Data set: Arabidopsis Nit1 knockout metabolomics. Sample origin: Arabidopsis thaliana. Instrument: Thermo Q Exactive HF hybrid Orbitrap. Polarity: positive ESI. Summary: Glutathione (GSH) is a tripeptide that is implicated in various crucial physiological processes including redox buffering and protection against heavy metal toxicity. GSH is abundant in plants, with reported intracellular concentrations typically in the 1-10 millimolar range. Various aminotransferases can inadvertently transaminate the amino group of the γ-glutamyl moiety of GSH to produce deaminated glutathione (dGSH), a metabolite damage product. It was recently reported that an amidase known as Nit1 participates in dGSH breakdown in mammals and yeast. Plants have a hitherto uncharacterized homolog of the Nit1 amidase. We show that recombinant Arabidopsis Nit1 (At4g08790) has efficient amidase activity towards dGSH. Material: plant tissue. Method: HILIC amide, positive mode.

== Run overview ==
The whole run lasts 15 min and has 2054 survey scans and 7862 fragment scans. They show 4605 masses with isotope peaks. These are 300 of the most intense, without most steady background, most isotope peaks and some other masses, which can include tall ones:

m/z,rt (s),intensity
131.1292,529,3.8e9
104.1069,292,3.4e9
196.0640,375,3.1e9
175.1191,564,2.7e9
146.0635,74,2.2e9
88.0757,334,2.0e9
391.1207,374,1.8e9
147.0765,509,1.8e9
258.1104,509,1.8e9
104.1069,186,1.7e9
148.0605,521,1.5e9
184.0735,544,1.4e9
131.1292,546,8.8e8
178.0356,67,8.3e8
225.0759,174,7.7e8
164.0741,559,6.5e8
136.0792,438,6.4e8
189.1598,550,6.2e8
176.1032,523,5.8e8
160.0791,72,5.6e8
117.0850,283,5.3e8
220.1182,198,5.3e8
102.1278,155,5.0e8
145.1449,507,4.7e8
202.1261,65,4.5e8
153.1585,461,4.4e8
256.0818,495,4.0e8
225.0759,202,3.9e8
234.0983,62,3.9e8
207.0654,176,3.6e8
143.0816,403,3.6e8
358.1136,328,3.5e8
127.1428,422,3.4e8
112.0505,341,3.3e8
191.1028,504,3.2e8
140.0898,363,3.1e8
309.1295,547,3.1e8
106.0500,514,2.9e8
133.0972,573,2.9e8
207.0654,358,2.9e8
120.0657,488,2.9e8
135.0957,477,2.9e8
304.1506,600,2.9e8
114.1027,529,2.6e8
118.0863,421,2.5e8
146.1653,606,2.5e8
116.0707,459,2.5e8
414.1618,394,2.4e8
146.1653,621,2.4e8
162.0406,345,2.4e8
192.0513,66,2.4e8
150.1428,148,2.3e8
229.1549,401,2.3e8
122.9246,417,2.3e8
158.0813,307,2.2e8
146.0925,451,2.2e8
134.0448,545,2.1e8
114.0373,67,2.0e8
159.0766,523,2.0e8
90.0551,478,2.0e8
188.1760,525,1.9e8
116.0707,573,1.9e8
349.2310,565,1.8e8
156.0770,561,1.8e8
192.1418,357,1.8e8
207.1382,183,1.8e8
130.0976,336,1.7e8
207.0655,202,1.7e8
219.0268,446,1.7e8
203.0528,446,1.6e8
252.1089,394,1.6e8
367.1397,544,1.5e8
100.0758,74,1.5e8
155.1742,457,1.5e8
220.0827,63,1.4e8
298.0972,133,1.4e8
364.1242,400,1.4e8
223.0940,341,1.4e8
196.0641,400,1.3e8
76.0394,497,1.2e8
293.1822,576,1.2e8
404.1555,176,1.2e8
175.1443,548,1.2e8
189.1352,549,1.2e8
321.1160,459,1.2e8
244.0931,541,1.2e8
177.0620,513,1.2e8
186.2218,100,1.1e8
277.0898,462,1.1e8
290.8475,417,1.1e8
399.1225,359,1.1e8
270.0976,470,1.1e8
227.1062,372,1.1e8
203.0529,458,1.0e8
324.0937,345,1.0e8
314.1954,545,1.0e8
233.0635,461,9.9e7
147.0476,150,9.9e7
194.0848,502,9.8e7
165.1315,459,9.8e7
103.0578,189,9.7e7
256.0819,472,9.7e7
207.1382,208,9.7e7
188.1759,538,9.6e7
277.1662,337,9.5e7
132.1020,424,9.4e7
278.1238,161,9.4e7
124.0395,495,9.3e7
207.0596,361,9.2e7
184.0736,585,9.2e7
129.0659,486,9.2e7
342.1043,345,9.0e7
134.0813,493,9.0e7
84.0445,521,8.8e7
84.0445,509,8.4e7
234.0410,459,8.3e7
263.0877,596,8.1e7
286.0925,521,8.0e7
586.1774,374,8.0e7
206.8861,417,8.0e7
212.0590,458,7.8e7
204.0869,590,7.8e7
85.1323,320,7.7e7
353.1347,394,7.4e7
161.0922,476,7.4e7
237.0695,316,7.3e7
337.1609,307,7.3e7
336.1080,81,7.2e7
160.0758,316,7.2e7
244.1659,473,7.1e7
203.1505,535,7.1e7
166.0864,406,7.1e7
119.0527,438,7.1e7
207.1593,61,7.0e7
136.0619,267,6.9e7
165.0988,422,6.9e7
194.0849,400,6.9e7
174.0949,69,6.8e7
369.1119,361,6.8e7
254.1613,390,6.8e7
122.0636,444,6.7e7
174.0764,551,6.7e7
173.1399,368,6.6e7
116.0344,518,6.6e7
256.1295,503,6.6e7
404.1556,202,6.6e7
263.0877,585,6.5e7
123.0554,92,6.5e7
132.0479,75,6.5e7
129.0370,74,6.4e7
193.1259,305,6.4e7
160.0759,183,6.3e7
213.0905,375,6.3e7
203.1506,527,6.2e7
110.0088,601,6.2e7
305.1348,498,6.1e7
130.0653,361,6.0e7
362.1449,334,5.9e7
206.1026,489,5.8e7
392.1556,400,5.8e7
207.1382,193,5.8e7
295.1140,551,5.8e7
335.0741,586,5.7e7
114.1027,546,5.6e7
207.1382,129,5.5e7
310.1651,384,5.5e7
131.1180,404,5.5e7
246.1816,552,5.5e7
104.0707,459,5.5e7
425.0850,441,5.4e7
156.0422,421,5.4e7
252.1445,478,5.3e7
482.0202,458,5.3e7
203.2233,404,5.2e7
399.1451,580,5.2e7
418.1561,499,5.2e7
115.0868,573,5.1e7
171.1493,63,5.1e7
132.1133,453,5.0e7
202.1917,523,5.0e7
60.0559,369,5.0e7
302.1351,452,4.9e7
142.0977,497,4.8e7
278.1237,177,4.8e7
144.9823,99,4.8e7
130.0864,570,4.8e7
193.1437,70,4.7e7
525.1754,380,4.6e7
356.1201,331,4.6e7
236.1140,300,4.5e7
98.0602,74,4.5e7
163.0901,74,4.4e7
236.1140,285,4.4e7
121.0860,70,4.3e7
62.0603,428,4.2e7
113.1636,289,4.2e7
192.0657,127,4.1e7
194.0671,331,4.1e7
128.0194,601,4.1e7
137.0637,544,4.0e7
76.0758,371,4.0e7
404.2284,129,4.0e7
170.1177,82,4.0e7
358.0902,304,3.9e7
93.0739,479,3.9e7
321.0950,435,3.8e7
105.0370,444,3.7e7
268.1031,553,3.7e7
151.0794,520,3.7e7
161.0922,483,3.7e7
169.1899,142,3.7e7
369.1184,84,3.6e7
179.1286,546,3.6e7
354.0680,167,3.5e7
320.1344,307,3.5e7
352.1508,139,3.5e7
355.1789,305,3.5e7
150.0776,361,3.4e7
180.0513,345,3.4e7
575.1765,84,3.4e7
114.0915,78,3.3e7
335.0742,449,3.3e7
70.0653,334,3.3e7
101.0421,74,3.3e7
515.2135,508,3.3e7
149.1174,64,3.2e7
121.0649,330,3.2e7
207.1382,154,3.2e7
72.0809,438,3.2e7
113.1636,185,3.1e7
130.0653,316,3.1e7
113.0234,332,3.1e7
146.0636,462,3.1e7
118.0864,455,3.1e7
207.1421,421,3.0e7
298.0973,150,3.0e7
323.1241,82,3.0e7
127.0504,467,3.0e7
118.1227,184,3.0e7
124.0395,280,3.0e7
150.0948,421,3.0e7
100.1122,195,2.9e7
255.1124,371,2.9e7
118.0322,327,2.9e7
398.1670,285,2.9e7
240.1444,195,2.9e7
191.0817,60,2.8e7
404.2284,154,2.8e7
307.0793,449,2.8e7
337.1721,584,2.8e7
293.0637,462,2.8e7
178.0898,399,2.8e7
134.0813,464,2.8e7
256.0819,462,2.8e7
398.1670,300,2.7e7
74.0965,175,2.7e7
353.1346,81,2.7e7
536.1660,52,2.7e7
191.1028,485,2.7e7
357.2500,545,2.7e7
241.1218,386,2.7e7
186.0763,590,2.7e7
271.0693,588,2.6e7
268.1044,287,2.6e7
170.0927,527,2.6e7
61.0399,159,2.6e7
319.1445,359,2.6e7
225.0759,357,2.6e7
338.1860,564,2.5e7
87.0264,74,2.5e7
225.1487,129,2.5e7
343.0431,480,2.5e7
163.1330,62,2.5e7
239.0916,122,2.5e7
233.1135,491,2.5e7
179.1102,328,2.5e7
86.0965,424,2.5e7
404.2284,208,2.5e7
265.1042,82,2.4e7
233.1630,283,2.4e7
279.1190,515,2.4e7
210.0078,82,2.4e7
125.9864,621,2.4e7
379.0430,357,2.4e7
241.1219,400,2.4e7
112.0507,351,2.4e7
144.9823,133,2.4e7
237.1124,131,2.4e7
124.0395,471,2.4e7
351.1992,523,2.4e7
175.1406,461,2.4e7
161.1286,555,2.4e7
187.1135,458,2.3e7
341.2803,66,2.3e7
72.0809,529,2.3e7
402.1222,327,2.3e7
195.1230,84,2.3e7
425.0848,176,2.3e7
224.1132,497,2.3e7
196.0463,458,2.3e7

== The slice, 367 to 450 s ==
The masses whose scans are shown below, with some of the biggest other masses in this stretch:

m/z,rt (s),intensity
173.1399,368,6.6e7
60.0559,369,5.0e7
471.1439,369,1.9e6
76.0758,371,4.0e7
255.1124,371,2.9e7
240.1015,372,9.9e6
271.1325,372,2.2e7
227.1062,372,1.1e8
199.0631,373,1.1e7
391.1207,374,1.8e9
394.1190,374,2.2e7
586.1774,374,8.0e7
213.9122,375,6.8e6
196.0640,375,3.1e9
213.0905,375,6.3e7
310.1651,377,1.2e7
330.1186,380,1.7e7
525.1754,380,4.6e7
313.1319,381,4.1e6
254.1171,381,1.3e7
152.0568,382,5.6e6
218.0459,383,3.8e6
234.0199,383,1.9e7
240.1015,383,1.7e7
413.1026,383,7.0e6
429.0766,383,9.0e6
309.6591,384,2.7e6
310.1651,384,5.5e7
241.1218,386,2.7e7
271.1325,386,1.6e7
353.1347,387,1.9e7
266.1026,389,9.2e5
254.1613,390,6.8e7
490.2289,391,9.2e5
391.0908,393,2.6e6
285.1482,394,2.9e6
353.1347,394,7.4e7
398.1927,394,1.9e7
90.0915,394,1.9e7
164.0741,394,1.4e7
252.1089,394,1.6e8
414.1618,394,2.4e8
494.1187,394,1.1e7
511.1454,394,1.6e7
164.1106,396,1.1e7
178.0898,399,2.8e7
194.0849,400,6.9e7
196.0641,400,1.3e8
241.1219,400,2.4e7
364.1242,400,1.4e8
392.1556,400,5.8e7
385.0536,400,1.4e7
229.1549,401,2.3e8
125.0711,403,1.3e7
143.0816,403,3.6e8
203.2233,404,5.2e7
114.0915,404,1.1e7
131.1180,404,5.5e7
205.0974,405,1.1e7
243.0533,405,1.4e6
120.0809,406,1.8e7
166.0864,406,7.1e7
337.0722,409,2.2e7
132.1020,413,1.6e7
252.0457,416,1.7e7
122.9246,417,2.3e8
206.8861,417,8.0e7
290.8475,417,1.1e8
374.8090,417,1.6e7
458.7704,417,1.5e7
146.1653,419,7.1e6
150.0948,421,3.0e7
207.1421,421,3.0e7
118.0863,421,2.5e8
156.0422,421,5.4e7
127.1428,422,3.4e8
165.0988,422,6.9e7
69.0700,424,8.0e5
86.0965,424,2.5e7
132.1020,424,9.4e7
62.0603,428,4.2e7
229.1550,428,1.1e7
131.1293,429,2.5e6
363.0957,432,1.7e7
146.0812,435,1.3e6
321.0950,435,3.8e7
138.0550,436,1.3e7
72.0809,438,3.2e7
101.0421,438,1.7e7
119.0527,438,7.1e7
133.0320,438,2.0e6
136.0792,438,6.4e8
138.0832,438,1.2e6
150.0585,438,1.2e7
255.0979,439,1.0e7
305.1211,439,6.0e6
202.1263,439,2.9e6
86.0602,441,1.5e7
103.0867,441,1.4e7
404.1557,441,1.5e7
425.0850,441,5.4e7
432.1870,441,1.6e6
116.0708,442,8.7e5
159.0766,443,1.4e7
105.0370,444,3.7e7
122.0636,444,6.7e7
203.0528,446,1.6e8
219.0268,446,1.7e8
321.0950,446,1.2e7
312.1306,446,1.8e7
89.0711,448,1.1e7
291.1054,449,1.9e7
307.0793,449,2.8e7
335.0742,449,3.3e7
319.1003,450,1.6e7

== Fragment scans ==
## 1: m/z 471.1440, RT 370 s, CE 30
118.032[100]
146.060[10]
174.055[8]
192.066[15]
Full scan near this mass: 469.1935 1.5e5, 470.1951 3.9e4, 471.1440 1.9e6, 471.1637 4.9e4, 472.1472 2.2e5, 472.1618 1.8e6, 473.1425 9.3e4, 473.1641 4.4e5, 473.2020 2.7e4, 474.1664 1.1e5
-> Formula candidates: C20H27N2O9S+, score 0.82. Top candidate: [M+H]+ of C20H26N2O9S. Under C20H27N2O9S+: peaks explained: 192.066 C10H10NO3+, 174.055 C10H8NO2+, 146.060 C9H8NO+, 118.032 C4H8NOS+.

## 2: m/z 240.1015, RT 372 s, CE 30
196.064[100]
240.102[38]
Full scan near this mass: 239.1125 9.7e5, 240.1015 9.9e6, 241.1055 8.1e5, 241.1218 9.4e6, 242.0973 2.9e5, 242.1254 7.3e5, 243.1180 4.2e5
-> Formula candidates: C7H18N3O4S+, score 0.83. Top candidate: [M+H]+ of C7H17N3O4S.

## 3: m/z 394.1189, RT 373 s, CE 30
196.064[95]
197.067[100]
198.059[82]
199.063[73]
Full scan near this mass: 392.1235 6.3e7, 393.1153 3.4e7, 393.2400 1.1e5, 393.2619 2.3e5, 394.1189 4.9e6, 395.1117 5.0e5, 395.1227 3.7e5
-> Unknown.

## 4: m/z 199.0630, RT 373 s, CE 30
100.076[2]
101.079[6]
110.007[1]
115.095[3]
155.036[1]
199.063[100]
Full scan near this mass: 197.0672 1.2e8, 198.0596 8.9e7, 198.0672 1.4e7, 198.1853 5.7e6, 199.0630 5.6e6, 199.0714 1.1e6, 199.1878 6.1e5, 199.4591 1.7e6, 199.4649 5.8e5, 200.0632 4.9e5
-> The ion is C6H13FNO3S+. The selected precursor is its M+1 isotope peak.

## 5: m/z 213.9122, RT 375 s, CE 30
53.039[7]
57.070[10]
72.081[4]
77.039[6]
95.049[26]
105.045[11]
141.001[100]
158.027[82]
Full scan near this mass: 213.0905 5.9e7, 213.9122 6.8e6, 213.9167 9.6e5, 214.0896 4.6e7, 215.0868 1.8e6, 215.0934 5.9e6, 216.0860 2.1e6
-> Unknown. The spectrum may be mixed.

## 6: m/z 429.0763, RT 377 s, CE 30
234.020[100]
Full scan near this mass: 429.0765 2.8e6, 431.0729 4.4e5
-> Best ion formula, uncertain: C12H26KN2O8S2+. This ion alone may not settle the call.
Peak formulas, by exact mass: 234.020 C6H13KNO4S+

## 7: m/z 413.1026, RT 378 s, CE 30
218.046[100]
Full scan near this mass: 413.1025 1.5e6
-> [2M+Na]+ of C6H13NO4S; a weak lead is MES, O=S(=O)(O)CCN1CCOCC1 or something close to it. This ion alone may not settle the call.

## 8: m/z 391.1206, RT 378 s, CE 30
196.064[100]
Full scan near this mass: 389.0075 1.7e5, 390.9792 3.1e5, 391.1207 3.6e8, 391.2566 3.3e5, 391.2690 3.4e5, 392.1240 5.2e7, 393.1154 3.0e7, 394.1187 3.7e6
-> [2M+H]+ of C6H13NO4S, probably MES, O=S(=O)(O)CCN1CCOCC1. This ion alone may not settle the call.
Peak formulas, by exact mass: 196.064 C6H14NO4S+

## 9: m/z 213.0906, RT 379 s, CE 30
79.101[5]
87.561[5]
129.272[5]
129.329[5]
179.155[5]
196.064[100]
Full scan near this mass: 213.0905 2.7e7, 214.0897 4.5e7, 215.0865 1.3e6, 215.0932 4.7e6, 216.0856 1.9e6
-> Appears at about the same time as scan 8, and together they fit one molecule, C6H13NO4S, as [2M+H]+ there and [M+NH4]+ here. Without that clue: Best ion formula, uncertain: C9H14ClN4+.
Ranked candidates for C9H13ClN4 [M+H]+: 1-(6-chloropyridazin-3-yl)piperidin-3-amine, NC1CCCN(c2ccc(Cl)nn2)C1: 0.07 | 1-(6-chloropyridazin-3-yl)piperidin-4-amine, NC1CCN(c2ccc(Cl)nn2)CC1: 0.03 | other: 0.90
Peak formulas, by exact mass: 196.064 C9H11ClN3+ loss of NH3

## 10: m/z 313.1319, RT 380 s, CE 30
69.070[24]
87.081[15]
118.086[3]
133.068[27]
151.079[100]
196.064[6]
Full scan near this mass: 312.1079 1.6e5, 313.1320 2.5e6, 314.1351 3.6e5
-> C12H25O7S+; most likely C12H24O7S as [M+H]+. No structure assigned.
Ranked candidates for C12H24O7S [M+H]+: C[S+]([O-])CCCCCOC1OC(CO)C(O)C(O)C1O (in silico): 0.14 | other: 0.86
Peak formulas, by exact mass: 69.070 C5H9+ | 87.081 C5H11O+ | 133.068 C6H13OS+ | 151.079 C6H15O2S+

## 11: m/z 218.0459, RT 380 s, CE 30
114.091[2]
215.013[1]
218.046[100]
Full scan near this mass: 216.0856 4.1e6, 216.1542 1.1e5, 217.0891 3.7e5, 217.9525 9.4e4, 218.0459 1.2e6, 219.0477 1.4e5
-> Comes out with scan 7, and together they fit one molecule, C6H13NO4S, as [2M+Na]+ there and [M+Na]+ here. [M+Na]+ of C6H13NO4S; probably MES, O=S(=O)(O)CCN1CCOCC1 or a near isomer. A better scan would help confirm this.
Ranked candidates for C6H13NO4S [M+Na]+: MES, O=S(=O)(O)CCN1CCOCC1: 0.16 | other: 0.84
Peak formulas, by exact mass: 114.091 C6H12NO+ | 218.046 C6H13NNaO4S+ precursor

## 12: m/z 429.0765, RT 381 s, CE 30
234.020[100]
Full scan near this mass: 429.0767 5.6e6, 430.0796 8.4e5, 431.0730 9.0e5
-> Appears at about the same time as scan 11, and together they fit one molecule, C6H13NO4S, as [M+Na]+ there and [2M+K]+ here. That would make the ion C12H26KN2O8S2+.
Peak formulas, by exact mass: 234.020 C6H13KNO4S+

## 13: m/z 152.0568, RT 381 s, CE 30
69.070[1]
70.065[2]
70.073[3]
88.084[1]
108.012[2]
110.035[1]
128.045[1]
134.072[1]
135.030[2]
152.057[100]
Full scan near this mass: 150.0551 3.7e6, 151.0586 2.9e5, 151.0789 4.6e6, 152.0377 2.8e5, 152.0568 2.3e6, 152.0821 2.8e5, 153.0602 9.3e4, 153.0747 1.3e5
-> The ion is C5H6N5O+.

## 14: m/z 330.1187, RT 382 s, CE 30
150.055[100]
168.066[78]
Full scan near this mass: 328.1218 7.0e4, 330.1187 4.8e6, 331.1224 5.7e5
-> C14H20NO8+; most likely C14H19NO8 as [M+H]+. No structure assigned.
Peak formulas, by exact mass: 150.055 C8H8NO2+ | 168.066 C8H10NO3+

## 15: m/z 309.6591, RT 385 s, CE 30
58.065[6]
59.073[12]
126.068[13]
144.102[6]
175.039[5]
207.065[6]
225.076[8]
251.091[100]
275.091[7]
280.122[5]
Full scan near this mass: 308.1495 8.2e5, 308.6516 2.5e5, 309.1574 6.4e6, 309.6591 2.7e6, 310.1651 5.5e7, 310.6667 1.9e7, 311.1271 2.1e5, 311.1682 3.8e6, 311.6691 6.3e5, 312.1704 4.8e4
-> Small ions: 58.065 C3H8N+.

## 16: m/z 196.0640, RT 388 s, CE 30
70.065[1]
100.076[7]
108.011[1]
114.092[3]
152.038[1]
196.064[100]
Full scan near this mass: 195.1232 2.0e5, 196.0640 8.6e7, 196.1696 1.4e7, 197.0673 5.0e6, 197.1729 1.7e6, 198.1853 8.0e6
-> Comes out with scan 8, and together they fit one molecule, C6H13NO4S, as [2M+H]+ there and [M+H]+ here. [M+H]+ of MES (C6H13NO4S); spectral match. O=S(=O)(O)CCN1CCOCC1. Class: Organoheterocyclic compounds > Oxazinanes.
Peak formulas, by exact mass: 70.065 C4H8N+ | 100.076 C5H10NO+ methylene-morpholinium | 108.011 C2H6NO2S+ loss of C4H8O2 | 114.092 C6H12NO+ loss of H2O3S | 152.038 C4H10NO3S+ loss of C2H4O | 196.064 C6H14NO4S+ precursor

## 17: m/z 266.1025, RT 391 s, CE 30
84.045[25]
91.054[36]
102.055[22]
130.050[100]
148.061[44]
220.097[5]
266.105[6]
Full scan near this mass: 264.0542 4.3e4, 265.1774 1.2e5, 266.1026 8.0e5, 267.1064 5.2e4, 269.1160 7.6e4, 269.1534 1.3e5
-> Level 2: N-Phenylacetylglutamic acid | C13H15NO5 | [M+H]+ | O=C(O)CCC(NC(=O)Cc1ccccc1)C(=O)O.
Peak formulas, by exact mass: 84.045 C4H6NO+ | 91.054 C7H7+ benzyl/tropylium | 102.055 C4H8NO2+ | 130.050 C5H8NO3+ | 148.061 C5H10NO4+ | 220.097 C12H14NO3+ loss of CH2O2 | 266.105 C13H16NO5+ precursor

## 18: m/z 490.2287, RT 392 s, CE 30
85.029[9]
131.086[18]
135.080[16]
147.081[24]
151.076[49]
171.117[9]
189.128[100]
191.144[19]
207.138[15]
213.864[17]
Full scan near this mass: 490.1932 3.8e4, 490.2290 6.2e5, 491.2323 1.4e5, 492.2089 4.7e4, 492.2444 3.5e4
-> C22H36NO11+; most likely C22H32O11 as [M+NH4]+. No structure assigned.
Peak formulas, by exact mass: 85.029 C4H5O2+ | 131.086 C10H11+ | 135.080 C9H11O+ | 147.081 C10H11O+ | 151.076 C9H11O2+ | 171.117 C13H15+ | 189.128 C13H17O+ | 191.144 C13H19O+ | 207.138 C13H19O2+

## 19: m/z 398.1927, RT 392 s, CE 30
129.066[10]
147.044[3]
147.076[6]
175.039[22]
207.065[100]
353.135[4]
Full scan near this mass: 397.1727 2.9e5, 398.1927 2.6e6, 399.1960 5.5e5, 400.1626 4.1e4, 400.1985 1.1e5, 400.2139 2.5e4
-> C18H28N3O7+; most likely C18H24N2O7 as [M+NH4]+. No structure assigned. Class: Carboxylic acids and derivatives.
Ranked candidates for C18H24N2O7 [M+NH4]+: CCOc1c(OC)cc(C=CC(=O)NC(CCC(N)=O)C(=O)O)cc1OC (in silico): 0.13 | other: 0.87
Peak formulas, by exact mass: 129.066 C5H9N2O2+ | 147.076 C5H11N2O3+ | 175.039 C10H7O3+ | 207.065 C11H11O4+

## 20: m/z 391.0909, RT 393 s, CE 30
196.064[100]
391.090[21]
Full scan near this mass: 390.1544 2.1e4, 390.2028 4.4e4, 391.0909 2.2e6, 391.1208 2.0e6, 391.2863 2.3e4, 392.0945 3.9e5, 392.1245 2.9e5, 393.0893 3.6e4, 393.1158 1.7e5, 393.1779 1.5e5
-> C16H20KN2O7+; most likely C16H20N2O7 as [M+K]+. No structure assigned. Class: Carboxylic acids and derivatives. This ion alone may not settle the call.
Peak formulas, by exact mass: 196.064 C12H8N2O+• | 391.090 C16H20KN2O7+ precursor

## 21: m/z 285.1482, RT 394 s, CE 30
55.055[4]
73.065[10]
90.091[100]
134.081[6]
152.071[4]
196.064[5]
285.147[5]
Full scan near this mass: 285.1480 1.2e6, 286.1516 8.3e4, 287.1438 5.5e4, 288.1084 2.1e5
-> Formula C10H24N2O5S ([M+H]+), rings plus double bonds: 0. No structure assigned.
Peak formulas, by exact mass: 73.065 C4H9O+ | 90.091 C4H12NO+ | 134.081 C5H12NO3+ | 152.071 C8H10NO2+ | 196.064 C6H14NO4S+ loss of C4H11NO | 285.147 C10H25N2O5S+ precursor

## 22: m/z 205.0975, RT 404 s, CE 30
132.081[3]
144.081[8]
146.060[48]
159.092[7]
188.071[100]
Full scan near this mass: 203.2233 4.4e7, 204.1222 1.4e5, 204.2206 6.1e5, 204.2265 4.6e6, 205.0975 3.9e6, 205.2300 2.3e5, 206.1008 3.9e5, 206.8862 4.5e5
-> Putatively Tryptophan (C11H12N2O2, [M+H]+): NC(Cc1c[nH]c2ccccc12)C(=O)O Alternative with the same formula: O=C(O)CNCc1c[nH]c2ccccc12.
Peak formulas, by exact mass: 132.081 C9H10N+ loss of C2H3NO2 | 144.081 C10H10N+ loss of CH3NO2 | 146.060 C9H8NO+ loss of C2H5NO | 159.092 C10H11N2+ loss of CH2O2 | 188.071 C11H10NO2+ loss of NH3

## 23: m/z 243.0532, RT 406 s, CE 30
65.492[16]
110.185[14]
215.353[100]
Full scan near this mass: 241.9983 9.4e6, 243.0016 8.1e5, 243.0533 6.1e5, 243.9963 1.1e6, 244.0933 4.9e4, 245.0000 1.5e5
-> Appears at about the same time as scan 22, and the two masses fit one molecule, C11H12N2O2, as [M+H]+ there and [M+K]+ here. That would make the ion C11H12KN2O2+.

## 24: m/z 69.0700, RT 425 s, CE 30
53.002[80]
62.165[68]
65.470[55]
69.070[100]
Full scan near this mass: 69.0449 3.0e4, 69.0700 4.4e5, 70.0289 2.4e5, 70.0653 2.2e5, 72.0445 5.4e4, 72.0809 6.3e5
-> The ion is C5H9+. This ion alone may not settle the call.

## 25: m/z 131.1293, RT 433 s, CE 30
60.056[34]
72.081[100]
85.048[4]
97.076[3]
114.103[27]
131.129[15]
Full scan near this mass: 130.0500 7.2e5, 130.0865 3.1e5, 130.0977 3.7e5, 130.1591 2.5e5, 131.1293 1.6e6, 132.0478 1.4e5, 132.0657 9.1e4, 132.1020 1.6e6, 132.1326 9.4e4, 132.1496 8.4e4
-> The ion is C5H15N4+. Class: Organonitrogen compounds.
Peak formulas, by exact mass: 72.081 C4H10N+ loss of CH5N3 | 114.103 C5H12N3+ loss of NH3 | 131.129 C5H15N4+ precursor

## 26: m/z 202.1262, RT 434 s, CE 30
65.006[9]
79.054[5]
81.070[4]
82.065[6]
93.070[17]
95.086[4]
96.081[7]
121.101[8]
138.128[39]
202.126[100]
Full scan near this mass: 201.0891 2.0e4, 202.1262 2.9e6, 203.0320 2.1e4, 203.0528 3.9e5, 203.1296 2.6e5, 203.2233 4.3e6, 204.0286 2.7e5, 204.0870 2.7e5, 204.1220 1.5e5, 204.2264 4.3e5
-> Level 2: 9-methanesulfinylnonanenitrile | C10H19NOS | [M+H]+ | CS(=O)CCCCCCCCC#N. Compound class: Organosulfur compounds / Sulfoxides.
Peak formulas, by exact mass: 79.054 C6H7+ | 81.070 C6H9+ | 82.065 C5H8N+ | 93.070 C7H9+ | 95.086 C7H11+ | 96.081 C6H10N+ | 121.101 C9H13+ | 138.128 C9H16N+ loss of CH4OS | 202.126 C10H20NOS+ precursor

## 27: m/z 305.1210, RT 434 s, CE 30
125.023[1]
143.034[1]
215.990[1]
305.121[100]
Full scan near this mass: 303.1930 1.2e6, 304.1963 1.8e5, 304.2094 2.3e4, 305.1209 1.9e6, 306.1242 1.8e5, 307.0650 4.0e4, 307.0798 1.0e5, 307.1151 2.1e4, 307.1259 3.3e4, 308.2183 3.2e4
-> C11H22NaO8+; most likely C11H22O8 as [M+Na]+. No structure assigned. This ion alone may not settle the call.
Peak formulas, by exact mass: 125.023 C6H5O3+ | 143.034 C6H7O4+ | 305.121 C11H22NaO8+ precursor

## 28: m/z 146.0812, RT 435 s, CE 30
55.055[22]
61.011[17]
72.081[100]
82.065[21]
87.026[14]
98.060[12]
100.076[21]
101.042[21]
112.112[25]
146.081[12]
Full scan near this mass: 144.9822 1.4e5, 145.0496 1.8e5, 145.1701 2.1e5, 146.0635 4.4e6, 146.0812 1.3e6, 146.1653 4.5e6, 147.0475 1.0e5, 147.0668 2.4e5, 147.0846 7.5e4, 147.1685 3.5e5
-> C6H12NO3+; most likely C6H11NO3 as [M+H]+. No structure assigned. Class: Carboxylic acids and derivatives.
Ranked candidates for C6H11NO3 [M+H]+: 3-amino-4-methyl-2-oxopentanoic acid, CC(C)C(N)C(=O)C(=O)O: 0.10 | O=C(O)C1CCC(O)CN1: 0.04 | other: 0.86
Peak formulas, by exact mass: 55.055 C4H7+ loss of C2H5NO3 | 72.081 C4H10N+ loss of C2H2O3 | 82.065 C5H8N+ loss of CH2O2 + H2O | 98.060 C5H8NO+ loss of CH4O2 | 100.076 C5H10NO+ loss of CH2O2 | 146.081 C6H12NO3+ precursor

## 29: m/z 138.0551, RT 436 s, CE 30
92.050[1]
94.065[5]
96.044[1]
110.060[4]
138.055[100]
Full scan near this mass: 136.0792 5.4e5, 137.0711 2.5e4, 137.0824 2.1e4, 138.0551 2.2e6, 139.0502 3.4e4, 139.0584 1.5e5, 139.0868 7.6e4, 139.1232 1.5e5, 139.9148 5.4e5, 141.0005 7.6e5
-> The ion is C7H8NO2+.
Peak formulas, by exact mass: 92.050 C6H6N+ loss of CH2O2 | 94.065 C6H8N+ loss of CO2 | 96.044 C5H6NO+ loss of C2H2O | 110.060 C6H8NO+ loss of CO | 138.055 C7H8NO2+ precursor

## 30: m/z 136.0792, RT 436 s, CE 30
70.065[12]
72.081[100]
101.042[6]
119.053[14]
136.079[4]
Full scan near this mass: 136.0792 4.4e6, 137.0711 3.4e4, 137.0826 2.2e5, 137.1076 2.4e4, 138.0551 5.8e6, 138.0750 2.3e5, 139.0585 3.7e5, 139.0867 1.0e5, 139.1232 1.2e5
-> The ion is C5H14NOS+.
Peak formulas, by exact mass: 70.065 C4H8N+ | 72.081 C4H10N+ loss of CH4OS | 101.042 C5H9S+ loss of H2O + NH3 | 119.053 C5H11OS+ loss of NH3 | 136.079 C5H14NOS+ precursor

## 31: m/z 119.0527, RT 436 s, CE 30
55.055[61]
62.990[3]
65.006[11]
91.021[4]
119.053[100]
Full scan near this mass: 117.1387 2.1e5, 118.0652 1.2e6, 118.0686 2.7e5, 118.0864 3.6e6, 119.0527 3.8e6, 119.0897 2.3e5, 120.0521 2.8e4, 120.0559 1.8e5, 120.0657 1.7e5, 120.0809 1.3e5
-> Elutes with scan 30, whose fragments include this mass, so it may be a piece formed before the scan. Going by this scan only: The ion is C5H11OS+.
Peak formulas, by exact mass: 55.055 C4H7+ loss of CH4OS | 62.990 CH3OS+ loss of C4H8 | 65.006 CH5OS+ loss of C4H6 | 91.021 C3H7OS+ loss of C2H4 | 119.053 C5H11OS+ precursor

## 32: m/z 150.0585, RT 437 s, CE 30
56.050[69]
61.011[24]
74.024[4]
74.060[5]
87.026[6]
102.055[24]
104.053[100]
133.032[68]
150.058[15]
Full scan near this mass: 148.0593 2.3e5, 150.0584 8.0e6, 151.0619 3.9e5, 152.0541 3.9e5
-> Methionine, C5H11NO2S, [M+H]+, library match (level 2). SMILES CSCCC(N)C(=O)O.
Peak formulas, by exact mass: 56.050 C3H6N+ loss of C2H6O2S | 61.011 C2H5S+ loss of C3H7NO2 | 74.024 C2H4NO2+ loss of C3H8S | 74.060 C3H8NO+ loss of C2H4OS | 87.026 C4H7S+ loss of CH5NO2 | 102.055 C4H8NO2+ loss of CH4S | 104.053 C4H10NS+ loss of CH2O2 | 133.032 C5H9O2S+ loss of NH3 | 150.058 C5H12NO2S+ precursor

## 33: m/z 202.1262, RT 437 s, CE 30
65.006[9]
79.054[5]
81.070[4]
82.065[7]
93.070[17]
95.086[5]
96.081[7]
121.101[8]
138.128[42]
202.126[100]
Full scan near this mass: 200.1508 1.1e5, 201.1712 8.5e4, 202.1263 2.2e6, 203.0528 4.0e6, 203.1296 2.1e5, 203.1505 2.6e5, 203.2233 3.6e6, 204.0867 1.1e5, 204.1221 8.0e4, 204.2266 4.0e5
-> [M+H]+ of 9-methanesulfinylnonanenitrile (C10H19NOS); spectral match. CS(=O)CCCCCCCCC#N.
Peak formulas, by exact mass: 79.054 C6H7+ | 81.070 C6H9+ | 82.065 C5H8N+ | 93.070 C7H9+ | 95.086 C7H11+ | 96.081 C6H10N+ | 121.101 C9H13+ | 138.128 C9H16N+ loss of CH4OS | 202.126 C10H20NOS+ precursor

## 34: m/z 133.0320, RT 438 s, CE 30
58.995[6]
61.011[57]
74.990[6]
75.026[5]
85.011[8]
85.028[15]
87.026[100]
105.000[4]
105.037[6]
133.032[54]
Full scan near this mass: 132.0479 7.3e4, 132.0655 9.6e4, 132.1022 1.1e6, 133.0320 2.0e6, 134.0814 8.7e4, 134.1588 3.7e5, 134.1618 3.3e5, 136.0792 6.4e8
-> Appears at about the same time as scan 32, and the two masses fit one molecule, C5H11NO2S, as [M+H]+ there and [M+H-NH3]+ here. The ion is then C5H9O2S+.
Peak formulas, by exact mass: 58.995 C2H3S+ loss of C3H6O2 | 61.011 C2H5S+ loss of C3H4O2 | 74.990 C2H3OS+ loss of C3H6O | 75.026 C3H7S+ loss of C2H2O2 | 85.011 C4H5S+ loss of CH4O2 | 85.028 C4H5O2+ loss of CH4S | 87.026 C4H7S+ loss of CH2O2 | 105.037 C4H9OS+ loss of CO | 133.032 C5H9O2S+ precursor

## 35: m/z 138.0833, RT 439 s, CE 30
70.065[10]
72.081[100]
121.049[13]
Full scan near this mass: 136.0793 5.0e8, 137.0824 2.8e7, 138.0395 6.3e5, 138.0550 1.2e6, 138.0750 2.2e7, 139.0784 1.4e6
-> Not annotated. The spectrum may be mixed.

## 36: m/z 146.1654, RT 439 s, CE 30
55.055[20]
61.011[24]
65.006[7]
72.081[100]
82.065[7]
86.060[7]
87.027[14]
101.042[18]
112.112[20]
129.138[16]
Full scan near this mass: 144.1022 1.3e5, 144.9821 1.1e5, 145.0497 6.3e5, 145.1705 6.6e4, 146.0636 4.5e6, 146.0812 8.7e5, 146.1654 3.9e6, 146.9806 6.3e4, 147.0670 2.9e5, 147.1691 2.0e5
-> Neutral formula C7H19N3 ([M+H]+); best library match spermidine, SMILES NCCCCNCCCN.
Peak formulas, by exact mass: 55.055 C4H7+ | 72.081 C4H10N+ loss of C3H10N2 | 129.138 C7H17N2+ loss of NH3

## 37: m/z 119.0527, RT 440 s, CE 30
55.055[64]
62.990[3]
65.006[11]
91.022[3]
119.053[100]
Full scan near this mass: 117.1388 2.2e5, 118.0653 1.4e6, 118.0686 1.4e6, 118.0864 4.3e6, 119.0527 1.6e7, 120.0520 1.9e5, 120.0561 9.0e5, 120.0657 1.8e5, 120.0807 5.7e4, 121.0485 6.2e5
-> Appears at about the same time as scan 30, whose fragments include this mass, so it may be a piece formed before the scan. From this scan alone: The ion is C5H11OS+.
Ranked candidates for C5H12O2S [M+H-H2O]+: 1-methylsulfinylbutan-2-ol, CCC(O)CS(C)=O: 0.09 | 3-methylsulfinylbutan-2-ol, CC(O)C(C)S(C)=O: 0.05 | 4-methylsulfinylbutan-2-ol, CC(O)CCS(C)=O (in silico): 0.03 | other: 0.83
Peak formulas, by exact mass: 55.055 C4H7+ loss of CH4OS | 62.990 CH3OS+ loss of C4H8 | 65.006 CH5OS+ loss of C4H6 | 91.022 C3H7OS+ loss of C2H4 | 119.053 C5H11OS+ precursor

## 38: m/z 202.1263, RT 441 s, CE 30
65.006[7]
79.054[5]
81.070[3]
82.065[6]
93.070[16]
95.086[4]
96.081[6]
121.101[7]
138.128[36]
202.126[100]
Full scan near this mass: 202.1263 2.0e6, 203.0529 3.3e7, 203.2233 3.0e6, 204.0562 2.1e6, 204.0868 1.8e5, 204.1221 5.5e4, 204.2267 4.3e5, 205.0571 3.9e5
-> [M+H]+ of 9-methanesulfinylnonanenitrile (C10H19NOS); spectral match. CS(=O)CCCCCCCCC#N. Belongs to Organosulfur compounds > Sulfoxides.
Peak formulas, by exact mass: 79.054 C6H7+ | 81.070 C6H9+ | 82.065 C5H8N+ | 93.070 C7H9+ | 95.086 C7H11+ | 96.081 C6H10N+ | 121.101 C9H13+ | 138.128 C9H16N+ loss of CH4OS | 202.126 C10H20NOS+ precursor

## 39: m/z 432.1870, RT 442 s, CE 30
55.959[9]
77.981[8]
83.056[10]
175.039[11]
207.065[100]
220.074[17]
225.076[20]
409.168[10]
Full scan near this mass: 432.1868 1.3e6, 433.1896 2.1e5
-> C19H30NO10+; most likely C19H26O10 as [M+NH4]+. No structure assigned.
Ranked candidates for C19H26O10 [M+NH4]+: CCOC1OC(COC(=O)C=Cc2cc(OC)c(O)c(OC)c2)C(O)C(O)C1O (in silico): 0.13 | CCOC1OC(CO)C(O)C(O)C1OC(=O)C=Cc1cc(OC)c(O)c(OC)c1: 0.05 | other: 0.82
Peak formulas, by exact mass: 175.039 C10H7O3+ | 207.065 C11H11O4+ | 220.074 C12H12O4+• | 225.076 C11H13O5+

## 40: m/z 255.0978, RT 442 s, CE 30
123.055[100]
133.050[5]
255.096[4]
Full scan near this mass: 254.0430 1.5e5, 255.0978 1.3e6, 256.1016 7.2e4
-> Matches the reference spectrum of Nicotinamide riboside. Formula C11H15N2O5, ion [M]+, structure NC(=O)c1ccc[n+](C2OC(CO)C(O)C2O)c1. Regioisomers cannot be ruled out by MS2. Belongs to Organic oxygen compounds / Organooxygen compounds.
Peak formulas, by exact mass: 123.055 C6H7N2O+ | 133.050 C5H9O4+ | 255.096 C11H15N2O5+ precursor

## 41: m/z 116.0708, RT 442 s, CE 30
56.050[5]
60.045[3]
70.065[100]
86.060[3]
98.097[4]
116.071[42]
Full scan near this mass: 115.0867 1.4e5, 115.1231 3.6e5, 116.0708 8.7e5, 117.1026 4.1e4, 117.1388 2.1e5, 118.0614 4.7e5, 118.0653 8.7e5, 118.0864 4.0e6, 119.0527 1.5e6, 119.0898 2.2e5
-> The ion is C5H10NO2+. Class: Carboxylic acids and derivatives. Possibly formed in the source.
Peak formulas, by exact mass: 56.050 C3H6N+ loss of C2H4O2 | 70.065 C4H8N+ loss of CH2O2 | 116.071 C5H10NO2+ precursor

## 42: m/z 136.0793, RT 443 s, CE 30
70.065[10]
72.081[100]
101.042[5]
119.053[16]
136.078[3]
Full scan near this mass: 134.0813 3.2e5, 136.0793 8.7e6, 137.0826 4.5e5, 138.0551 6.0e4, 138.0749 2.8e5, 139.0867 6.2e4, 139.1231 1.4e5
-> C5H14NOS+; most likely C5H13NOS as [M+H]+. No structure assigned.
Ranked candidates for C5H13NOS [M+H]+: 4-methylsulfinylbutan-1-amine, CS(=O)CCCCN: 0.30 | other: 0.70
Peak formulas, by exact mass: 70.065 C4H8N+ | 72.081 C4H10N+ loss of CH4OS | 101.042 C5H9S+ loss of H2O + NH3 | 119.053 C5H11OS+ loss of NH3 | 136.078 C5H14NOS+ precursor

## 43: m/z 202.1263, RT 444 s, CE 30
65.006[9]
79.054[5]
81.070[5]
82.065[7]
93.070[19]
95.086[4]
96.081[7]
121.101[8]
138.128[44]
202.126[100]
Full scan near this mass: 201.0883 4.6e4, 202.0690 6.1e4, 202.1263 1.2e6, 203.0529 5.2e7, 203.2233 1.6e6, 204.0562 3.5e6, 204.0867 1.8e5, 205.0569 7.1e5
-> [M+H]+ of C10H19NOS. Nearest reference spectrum 9-methanesulfinylnonanenitrile, CS(=O)CCCCCCCCC#N; the fit is partial, so an isomer is as likely.
Peak formulas, by exact mass: 79.054 C6H7+ | 81.070 C6H9+ | 82.065 C5H8N+ | 93.070 C7H9+ | 95.086 C7H11+ | 96.081 C6H10N+ | 121.101 C9H13+ | 138.128 C9H16N+ loss of CH4OS | 202.126 C10H20NOS+ precursor

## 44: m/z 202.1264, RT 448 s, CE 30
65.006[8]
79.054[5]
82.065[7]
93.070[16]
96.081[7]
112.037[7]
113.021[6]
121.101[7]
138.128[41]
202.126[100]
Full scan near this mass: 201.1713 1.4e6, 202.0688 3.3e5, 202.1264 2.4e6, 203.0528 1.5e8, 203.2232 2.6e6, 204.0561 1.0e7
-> [M+H]+ of C10H19NOS, probably 9-methanesulfinylnonanenitrile, C[S+]([O-])CCCCCCCCC#N. Class: Sulfoxides.
Ranked candidates for C10H19NOS [M+H]+: 9-methanesulfinylnonanenitrile, C[S+]([O-])CCCCCCCCC#N: 0.77 | other: 0.23
Peak formulas, by exact mass: 65.006 CH5OS+ | 79.054 C6H7+ | 82.065 C5H8N+ | 93.070 C7H9+ | 96.081 C6H10N+ | 121.101 C9H13+ | 138.128 C9H16N+ loss of CH4OS | 202.126 C10H20NOS+ precursor

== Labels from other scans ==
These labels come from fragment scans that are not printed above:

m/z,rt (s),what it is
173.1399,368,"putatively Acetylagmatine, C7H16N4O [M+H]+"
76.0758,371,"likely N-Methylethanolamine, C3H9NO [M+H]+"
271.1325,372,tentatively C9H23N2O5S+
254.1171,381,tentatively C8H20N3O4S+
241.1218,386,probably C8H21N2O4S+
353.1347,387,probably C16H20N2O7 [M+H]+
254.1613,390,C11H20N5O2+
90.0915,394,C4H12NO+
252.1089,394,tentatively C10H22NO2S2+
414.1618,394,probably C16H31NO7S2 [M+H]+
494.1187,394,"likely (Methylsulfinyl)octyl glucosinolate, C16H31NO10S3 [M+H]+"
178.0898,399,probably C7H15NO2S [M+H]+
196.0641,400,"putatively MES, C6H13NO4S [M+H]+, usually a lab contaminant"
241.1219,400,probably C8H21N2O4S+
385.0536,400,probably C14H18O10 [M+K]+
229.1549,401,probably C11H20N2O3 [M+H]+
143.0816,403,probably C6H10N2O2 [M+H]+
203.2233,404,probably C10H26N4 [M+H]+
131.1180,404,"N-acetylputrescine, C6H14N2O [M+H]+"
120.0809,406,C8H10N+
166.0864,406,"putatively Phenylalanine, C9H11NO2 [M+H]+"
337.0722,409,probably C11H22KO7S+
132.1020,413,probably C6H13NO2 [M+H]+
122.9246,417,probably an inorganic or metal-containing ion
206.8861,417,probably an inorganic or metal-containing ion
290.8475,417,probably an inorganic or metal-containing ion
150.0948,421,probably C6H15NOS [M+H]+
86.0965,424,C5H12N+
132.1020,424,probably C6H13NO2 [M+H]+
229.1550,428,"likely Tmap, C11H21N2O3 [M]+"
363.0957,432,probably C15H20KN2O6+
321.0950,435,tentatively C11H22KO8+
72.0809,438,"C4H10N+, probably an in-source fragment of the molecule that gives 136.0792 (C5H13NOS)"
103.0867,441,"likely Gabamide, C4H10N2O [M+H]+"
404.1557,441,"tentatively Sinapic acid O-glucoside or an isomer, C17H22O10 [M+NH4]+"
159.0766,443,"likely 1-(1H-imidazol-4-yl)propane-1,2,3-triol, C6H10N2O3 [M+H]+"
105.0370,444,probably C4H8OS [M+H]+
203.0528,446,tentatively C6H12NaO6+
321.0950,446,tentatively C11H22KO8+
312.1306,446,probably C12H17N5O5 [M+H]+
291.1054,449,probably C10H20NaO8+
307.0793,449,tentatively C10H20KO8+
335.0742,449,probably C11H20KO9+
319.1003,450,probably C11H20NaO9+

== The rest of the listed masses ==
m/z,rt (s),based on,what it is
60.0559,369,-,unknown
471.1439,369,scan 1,unknown
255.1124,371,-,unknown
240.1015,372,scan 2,unknown
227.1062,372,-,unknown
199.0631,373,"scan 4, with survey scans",probably an isotope peak of 196.0640
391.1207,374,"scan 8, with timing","probably [2M+H]+ of the molecule that gives 196.0640 (putatively MES), usually a lab contaminant"
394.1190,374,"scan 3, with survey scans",probably an isotope peak of 391.1207
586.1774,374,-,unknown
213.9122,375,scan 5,unknown
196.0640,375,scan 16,"putatively MES, C6H13NO4S [M+H]+, usually a lab contaminant"
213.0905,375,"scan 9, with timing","tentatively C9H14ClN4+, though it may just be [M+NH4]+ of the molecule that gives 196.0640 (putatively MES), usually a lab contaminant"
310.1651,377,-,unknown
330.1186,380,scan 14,probably C14H19NO8 [M+H]+
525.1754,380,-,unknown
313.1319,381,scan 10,probably C12H24O7S [M+H]+
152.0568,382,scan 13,probably C5H6N5O+
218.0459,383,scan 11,"likely MES or an isomer, C6H13NO4S [M+Na]+, usually a lab contaminant"
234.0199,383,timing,"probably [M+K]+ of the molecule that gives 218.0459 (likely MES or an isomer), usually a lab contaminant"
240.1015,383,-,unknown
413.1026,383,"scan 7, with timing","probably [2M+Na]+ of the molecule that gives 218.0459 (likely MES or an isomer), usually a lab contaminant"
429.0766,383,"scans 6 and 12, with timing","probably [2M+K]+ of the molecule that gives 218.0459 (likely MES or an isomer), usually a lab contaminant"
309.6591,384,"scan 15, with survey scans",probably an isotope peak of 309.1574
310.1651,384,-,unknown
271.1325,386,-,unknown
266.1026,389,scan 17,"putatively N-Phenylacetylglutamic acid, C13H15NO5 [M+H]+"
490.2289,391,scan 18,probably C22H32O11 [M+NH4]+
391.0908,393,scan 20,probably C16H20N2O7 [M+K]+
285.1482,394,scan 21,probably C10H24N2O5S [M+H]+
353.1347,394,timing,probably [M+H]+ of the molecule that gives 391.0908 (C16H20N2O7)
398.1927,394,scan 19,probably C18H24N2O7 [M+NH4]+
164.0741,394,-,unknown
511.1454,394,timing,probably [M+NH4]+ of the molecule that gives 494.1187 (likely (Methylsulfinyl)octyl glucosinolate)
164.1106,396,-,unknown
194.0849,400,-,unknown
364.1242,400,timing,probably [M+NH4]+ of the molecule that gives 385.0536 (C14H18O10)
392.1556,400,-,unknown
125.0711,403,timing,probably [M+H-H2O]+ of the molecule that gives 143.0816 (C6H10N2O2)
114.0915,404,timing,probably [M+H-NH3]+ of the molecule that gives 131.1180 (N-acetylputrescine)
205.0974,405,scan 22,"putatively Tryptophan or an isomer, C11H12N2O2 [M+H]+"
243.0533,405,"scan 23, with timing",probably [M+K]+ of the molecule that gives 205.0974 (putatively Tryptophan or an isomer)
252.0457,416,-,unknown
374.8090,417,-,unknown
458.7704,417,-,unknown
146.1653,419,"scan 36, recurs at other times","putatively spermidine, C7H19N3 [M+H]+ (perhaps background, or a peak's tail)"
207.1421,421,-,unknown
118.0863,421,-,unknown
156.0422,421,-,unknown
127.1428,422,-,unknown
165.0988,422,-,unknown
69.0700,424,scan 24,probably C5H9+
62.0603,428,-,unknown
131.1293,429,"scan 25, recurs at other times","C5H15N4+ (perhaps background, or a peak's tail)"
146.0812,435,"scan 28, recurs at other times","probably C6H11NO3 [M+H]+ (perhaps background, or a peak's tail)"
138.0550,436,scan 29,C7H8NO2+
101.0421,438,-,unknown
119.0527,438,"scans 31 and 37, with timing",probably [M+H-NH3]+ of the molecule that gives 136.0792 (C5H13NOS)
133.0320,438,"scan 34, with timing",probably [M+H-NH3]+ of the molecule that gives 150.0585 (putatively Methionine)
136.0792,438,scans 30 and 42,probably C5H13NOS [M+H]+
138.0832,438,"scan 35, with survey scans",probably an isotope peak of 136.0792
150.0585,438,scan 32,"putatively Methionine, C5H11NO2S [M+H]+"
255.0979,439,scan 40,"putatively Nicotinamide riboside, C11H15N2O5 [M]+"
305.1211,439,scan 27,probably C11H22O8 [M+Na]+
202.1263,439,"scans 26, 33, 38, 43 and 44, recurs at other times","putatively 9-methanesulfinylnonanenitrile, C10H19NOS [M+H]+ (perhaps background, or a peak's tail)"
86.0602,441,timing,probably [M+H-NH3]+ of the molecule that gives 103.0867 (likely Gabamide)
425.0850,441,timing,probably [M+K]+ of the molecule that gives 404.1557 (tentatively Sinapic acid O-glucoside or an isomer)
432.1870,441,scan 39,probably C19H26O10 [M+NH4]+
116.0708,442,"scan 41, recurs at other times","C5H10NO2+ (perhaps background, or a peak's tail)"
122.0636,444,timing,probably [M+NH4]+ of the molecule that gives 105.0370 (C4H8OS)
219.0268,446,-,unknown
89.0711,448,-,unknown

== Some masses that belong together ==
- At 375 s, 2 masses probably come from one molecule, putatively MES (C6H13NO4S), usually a lab contaminant: 196.0640 [M+H]+ and 391.1207 [2M+H]+.
- At 383 s, 4 masses probably come from one molecule, likely MES or an isomer (C6H13NO4S), usually a lab contaminant: 218.0459 [M+Na]+, 234.0199 [M+K]+, 413.1026 [2M+Na]+ and 429.0766 [2M+K]+.
- At 393 s, 2 masses probably come from one molecule, C16H20N2O7: 391.0908 [M+K]+ and 353.1347 [M+H]+.
- At 394 s, 2 masses probably come from one molecule, likely (Methylsulfinyl)octyl glucosinolate (C16H31NO10S3): 494.1187 [M+H]+ and 511.1454 [M+NH4]+.
- At 400 s, 2 masses probably come from one molecule, C14H18O10: 385.0536 [M+K]+ and 364.1242 [M+NH4]+.
- At 403 s, 2 masses probably come from one molecule, C6H10N2O2: 143.0816 [M+H]+ and 125.0711 [M+H-H2O]+.
- At 404 s, 2 masses probably come from one molecule, N-acetylputrescine (C6H14N2O): 131.1180 [M+H]+ and 114.0915 [M+H-NH3]+.
- At 405 s, 2 masses probably come from one molecule, putatively Tryptophan or an isomer (C11H12N2O2): 205.0974 [M+H]+ and 243.0533 [M+K]+.
- At 438 s, 2 masses probably come from one molecule, putatively Methionine (C5H11NO2S): 150.0585 [M+H]+ and 133.0320 [M+H-NH3]+.
- At 438 s, 3 masses probably come from one molecule, C5H13NOS: 136.0792 [M+H]+, 119.0527 [M+H-NH3]+ and 72.0809 fragment.
- At 441 s, 2 masses probably come from one molecule, likely Gabamide (C4H10N2O): 103.0867 [M+H]+ and 86.0602 [M+H-NH3]+.
- At 441 s, 2 masses probably come from one molecule, tentatively Sinapic acid O-glucoside or an isomer (C17H22O10): 404.1557 [M+NH4]+ and 425.0850 [M+K]+.
- At 444 s, 2 masses probably come from one molecule, C4H8OS: 105.0370 [M+H]+ and 122.0636 [M+NH4]+.